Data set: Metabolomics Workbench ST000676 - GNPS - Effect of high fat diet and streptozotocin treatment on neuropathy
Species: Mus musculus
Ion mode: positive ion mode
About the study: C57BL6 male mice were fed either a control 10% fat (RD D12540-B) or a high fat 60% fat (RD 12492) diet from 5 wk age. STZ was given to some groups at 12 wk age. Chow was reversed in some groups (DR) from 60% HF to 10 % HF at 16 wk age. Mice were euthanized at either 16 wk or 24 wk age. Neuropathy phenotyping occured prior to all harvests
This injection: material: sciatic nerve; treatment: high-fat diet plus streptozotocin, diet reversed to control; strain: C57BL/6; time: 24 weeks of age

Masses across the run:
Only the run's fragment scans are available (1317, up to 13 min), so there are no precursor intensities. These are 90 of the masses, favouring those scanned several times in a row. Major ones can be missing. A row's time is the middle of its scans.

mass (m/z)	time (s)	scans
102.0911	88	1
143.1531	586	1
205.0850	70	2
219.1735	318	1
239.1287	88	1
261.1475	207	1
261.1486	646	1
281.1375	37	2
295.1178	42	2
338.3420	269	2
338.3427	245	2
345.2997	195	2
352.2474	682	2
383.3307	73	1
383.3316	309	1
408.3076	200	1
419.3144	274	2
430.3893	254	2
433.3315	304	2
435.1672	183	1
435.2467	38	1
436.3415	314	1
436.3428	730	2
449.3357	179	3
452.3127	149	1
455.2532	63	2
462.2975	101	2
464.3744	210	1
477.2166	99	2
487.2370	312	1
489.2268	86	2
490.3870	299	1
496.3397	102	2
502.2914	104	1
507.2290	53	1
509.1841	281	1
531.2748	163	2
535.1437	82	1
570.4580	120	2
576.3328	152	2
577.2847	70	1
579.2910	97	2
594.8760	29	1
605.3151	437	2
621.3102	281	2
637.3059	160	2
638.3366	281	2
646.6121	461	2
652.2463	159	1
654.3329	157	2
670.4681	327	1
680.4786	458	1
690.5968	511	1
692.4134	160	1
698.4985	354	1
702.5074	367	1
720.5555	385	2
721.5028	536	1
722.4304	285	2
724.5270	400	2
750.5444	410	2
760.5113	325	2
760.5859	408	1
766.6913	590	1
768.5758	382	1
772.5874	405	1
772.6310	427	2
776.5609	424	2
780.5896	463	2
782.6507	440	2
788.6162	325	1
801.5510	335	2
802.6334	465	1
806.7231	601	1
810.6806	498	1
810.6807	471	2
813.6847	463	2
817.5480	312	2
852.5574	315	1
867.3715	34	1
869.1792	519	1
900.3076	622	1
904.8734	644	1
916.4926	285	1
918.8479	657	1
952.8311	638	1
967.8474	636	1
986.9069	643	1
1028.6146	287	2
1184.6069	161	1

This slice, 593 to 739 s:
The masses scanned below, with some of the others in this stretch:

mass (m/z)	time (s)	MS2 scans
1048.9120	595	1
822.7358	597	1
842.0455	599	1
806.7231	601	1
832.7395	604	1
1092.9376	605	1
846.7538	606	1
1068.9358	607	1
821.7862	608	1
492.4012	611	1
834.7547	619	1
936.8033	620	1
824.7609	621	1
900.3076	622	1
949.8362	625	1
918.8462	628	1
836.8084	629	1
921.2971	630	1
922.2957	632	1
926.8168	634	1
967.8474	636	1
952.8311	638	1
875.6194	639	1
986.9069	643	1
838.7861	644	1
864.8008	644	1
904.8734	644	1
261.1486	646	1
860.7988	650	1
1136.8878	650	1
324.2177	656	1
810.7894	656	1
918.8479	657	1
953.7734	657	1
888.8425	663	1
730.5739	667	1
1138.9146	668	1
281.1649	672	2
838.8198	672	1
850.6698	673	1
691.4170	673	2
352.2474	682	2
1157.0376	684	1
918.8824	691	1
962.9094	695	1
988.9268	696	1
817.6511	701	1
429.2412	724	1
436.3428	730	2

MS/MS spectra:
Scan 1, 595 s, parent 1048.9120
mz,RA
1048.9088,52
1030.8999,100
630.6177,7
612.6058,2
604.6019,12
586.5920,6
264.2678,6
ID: Best ion formula, uncertain: C64H122NO9+. Likely class: Sphingolipids.
Fragment ions: m/z 264.2678 C18H34N+ | m/z 586.5920 C40H76NO+ | m/z 604.6019 C40H78NO2+ | m/z 630.6177 C42H80NO2+ | m/z 1030.8999 C64H120NO8+ (H2O lost) | m/z 1048.9088 precursor

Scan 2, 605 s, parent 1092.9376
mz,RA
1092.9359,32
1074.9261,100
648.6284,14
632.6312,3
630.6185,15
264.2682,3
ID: Ion C66H126NO10+, likely [M+H]+ of C66H125NO10; structure open. Likely class: Sphingolipids.
Fragment ions: m/z 630.6185 C42H80NO2+ | m/z 648.6284 C42H82NO3+ | m/z 1074.9261 C66H124NO9+ (H2O lost) | m/z 1092.9359 precursor
Structure candidates for C66H125NO10 [M+H]+, most likely first: CCCCCCC=CCCCCCCCCCC(=O)OC1C(OCC(NC(=O)C(O)CCCCCCCCCCCCCCCCCCCCCC)C(O)C=CCCCCCCCCCCCCC)OC(CO)C(O)C1O (0.15) | none of these (0.85)

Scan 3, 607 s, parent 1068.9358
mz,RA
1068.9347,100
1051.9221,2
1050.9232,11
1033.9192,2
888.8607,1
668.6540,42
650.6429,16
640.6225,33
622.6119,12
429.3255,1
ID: [M+H]+ of C64H123NO10; a weak lead is CCCCCCCCCCCC=CC(O)C(COC1OC(CO)C(O)C(O)C1OC(=O)CCCCCCCCCCCCCCC)NC(=O)C(O)CCCCCCCCCCCCCCCCCCCCCCCC or something close to it. The selected precursor is its M+2 isotope peak.

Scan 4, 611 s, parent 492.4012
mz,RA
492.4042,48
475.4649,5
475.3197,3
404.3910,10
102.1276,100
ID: Best ion formula, uncertain: C30H54NO4+.
Fragment ions: m/z 102.1276 C6H16N+ | m/z 492.4042 precursor

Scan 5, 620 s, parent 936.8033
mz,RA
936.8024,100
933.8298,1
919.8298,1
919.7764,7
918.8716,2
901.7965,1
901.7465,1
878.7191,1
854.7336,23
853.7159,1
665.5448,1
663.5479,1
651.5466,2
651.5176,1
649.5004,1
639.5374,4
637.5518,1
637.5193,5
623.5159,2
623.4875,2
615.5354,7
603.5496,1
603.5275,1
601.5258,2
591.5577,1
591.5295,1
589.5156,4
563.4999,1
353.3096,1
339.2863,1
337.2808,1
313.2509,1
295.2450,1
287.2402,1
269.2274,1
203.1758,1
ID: Ion C60H106NO6+, likely [M+NH4]+ of C60H102O6; structure open.
Fragment ions: m/z 563.4999 C36H67O4+ | m/z 589.5156 C38H69O4+ | m/z 603.5496 C43H71O+ | m/z 615.5354 C40H71O4+ | m/z 637.5193 C42H69O4+ | m/z 665.5448 C44H73O4+ | m/z 878.7191 C56H96NO6+ (C4H10 lost) | m/z 919.7764 C60H103O6+ (NH3 lost) | m/z 936.8024 precursor

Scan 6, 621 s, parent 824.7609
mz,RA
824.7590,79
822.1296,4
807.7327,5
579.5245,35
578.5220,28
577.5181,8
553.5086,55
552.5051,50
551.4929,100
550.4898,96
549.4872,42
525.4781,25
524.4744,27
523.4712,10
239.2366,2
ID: The ion is C51H100NO6+. The selected precursor is its M+2 isotope peak.

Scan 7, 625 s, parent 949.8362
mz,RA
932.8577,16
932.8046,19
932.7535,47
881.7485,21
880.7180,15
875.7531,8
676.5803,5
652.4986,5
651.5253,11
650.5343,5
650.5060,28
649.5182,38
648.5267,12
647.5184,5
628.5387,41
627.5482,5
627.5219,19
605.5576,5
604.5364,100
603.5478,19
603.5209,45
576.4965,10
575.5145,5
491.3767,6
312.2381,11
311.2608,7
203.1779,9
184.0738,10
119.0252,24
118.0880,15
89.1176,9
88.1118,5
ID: Mass differences fit NH3 to 932.8046. Low-mass fragments fit 88.1118 C5H14N+.

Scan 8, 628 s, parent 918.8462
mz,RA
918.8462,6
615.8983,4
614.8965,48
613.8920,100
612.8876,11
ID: Best ion formula, uncertain: C58H112NO6+. This scan alone may not settle the call. Some main peaks are unassigned, so the spectrum may be mixed.

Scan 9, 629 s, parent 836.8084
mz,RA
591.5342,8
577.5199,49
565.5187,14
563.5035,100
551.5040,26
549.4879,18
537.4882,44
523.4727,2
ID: Best ion formula, uncertain: C53H106NO5+.

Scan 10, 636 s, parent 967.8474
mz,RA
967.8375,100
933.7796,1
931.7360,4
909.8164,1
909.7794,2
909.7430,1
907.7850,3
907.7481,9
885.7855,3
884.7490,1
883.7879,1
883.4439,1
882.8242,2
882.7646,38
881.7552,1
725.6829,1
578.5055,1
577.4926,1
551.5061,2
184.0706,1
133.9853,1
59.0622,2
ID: Best ion formula, uncertain: C61H111N2O6+. Another ion of the same compound would help confirm this.
Fragment ions: m/z 882.8242 C58H108NO4+ (C3H3NO2 lost) | m/z 885.7855 C57H105O6+ (C4H6N2 lost) | m/z 907.7850 C58H103N2O5+ (C3H8O lost) | m/z 967.8375 precursor

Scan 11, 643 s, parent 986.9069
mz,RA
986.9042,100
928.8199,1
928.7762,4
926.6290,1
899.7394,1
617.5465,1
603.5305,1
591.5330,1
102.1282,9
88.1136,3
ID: Best ion formula, uncertain: C63H120NO6+. This scan alone may not settle the call.
Fragment ions: m/z 591.5330 C38H71O4+ | m/z 603.5305 C39H71O4+ | m/z 617.5465 C40H73O4+ | m/z 986.9042 precursor

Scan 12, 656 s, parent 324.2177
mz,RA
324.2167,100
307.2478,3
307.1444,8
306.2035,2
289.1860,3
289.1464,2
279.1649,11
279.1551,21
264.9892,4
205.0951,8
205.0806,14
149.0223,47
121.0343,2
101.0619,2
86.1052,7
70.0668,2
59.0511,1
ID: Best ion formula, uncertain: C18H30NO4+. The call may need more than this one scan.

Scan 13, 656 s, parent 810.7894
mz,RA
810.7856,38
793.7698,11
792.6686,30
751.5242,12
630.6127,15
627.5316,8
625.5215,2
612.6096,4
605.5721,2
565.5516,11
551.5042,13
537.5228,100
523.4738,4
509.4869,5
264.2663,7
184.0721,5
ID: Ion C51H104NO5+, likely [M+NH4]+ of C51H100O5; structure open. This scan alone may not settle the call.
Fragment ions: m/z 537.5228 C35H69O3+ | m/z 565.5516 C37H73O3+ | m/z 810.7856 precursor

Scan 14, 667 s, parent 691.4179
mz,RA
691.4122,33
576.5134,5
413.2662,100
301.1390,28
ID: Best ion formula, uncertain: C40H60NaO8+.
Fragment ions: m/z 301.1390 C16H22NaO4+ | m/z 691.4122 precursor

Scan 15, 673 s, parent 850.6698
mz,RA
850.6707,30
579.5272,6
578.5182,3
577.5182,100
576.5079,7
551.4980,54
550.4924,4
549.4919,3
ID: Best ion formula, uncertain: C50H93NO7P+. The call may need more than this one scan.
Fragment ions: m/z 550.4924 C31H69NO4P+ | m/z 576.5079 C33H71NO4P+ | m/z 577.5182 C37H69O4+ | m/z 850.6707 precursor

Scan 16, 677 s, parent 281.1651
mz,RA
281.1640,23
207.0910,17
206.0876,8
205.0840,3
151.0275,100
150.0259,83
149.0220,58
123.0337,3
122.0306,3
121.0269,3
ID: Best ion formula, uncertain: C16H23O4+. The selected precursor is its M+2 isotope peak.

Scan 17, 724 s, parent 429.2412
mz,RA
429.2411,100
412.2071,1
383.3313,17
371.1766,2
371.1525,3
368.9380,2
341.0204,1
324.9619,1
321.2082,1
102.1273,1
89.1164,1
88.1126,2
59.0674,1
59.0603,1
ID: Low-mass fragments fit 88.1126 C5H14N+, 59.0603 C2H7N2+.

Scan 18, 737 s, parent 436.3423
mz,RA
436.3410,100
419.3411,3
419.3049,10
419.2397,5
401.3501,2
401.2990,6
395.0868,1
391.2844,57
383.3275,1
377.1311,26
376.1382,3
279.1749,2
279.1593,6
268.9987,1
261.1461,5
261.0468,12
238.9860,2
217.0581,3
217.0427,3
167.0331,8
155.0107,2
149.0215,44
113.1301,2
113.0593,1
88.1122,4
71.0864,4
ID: Best ion formula, uncertain: C26H46NO4+. Another ion of the same compound would help confirm this.

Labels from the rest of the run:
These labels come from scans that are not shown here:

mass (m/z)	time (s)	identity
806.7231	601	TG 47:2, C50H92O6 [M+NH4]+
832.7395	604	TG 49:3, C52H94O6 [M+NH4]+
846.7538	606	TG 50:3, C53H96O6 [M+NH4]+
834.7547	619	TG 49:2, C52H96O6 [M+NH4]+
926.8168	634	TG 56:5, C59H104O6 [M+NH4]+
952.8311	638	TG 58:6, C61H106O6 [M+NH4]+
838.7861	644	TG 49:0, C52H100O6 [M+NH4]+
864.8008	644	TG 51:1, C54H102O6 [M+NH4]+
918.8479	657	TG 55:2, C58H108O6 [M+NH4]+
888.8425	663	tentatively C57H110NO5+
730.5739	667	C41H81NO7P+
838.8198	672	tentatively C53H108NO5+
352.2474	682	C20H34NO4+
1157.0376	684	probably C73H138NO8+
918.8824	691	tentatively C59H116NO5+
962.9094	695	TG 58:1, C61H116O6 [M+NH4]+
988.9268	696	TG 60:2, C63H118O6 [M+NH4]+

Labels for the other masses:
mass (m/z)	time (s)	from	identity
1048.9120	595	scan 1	tentatively C64H122NO9+
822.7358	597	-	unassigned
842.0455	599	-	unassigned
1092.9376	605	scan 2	probably C66H125NO10 [M+H]+
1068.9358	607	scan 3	perhaps an isotope peak of C64H124NO10+
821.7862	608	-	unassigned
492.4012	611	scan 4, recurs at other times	tentatively C30H54NO4+ (perhaps background, or a peak's tail)
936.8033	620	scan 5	probably C60H102O6 [M+NH4]+
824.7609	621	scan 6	perhaps an isotope peak of C51H100NO6+
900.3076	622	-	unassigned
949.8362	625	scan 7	unassigned
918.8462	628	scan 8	tentatively C58H112NO6+ (the spectrum may be mixed)
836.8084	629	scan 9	tentatively C53H106NO5+
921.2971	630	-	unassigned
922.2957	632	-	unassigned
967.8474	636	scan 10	tentatively C61H111N2O6+
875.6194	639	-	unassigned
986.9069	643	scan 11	tentatively C63H120NO6+
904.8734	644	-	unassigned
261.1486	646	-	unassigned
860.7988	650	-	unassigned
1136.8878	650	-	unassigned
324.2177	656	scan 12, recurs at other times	tentatively C18H30NO4+ (perhaps background, or a peak's tail)
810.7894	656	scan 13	probably C51H100O5 [M+NH4]+
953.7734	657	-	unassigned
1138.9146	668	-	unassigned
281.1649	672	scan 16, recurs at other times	perhaps an isotope peak of C16H23O4+ (perhaps background, or a peak's tail)
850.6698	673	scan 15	tentatively C50H93NO7P+
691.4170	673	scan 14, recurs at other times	tentatively C40H60NaO8+ (perhaps background, or a peak's tail)
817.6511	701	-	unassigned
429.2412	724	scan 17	unassigned
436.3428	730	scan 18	tentatively C26H46NO4+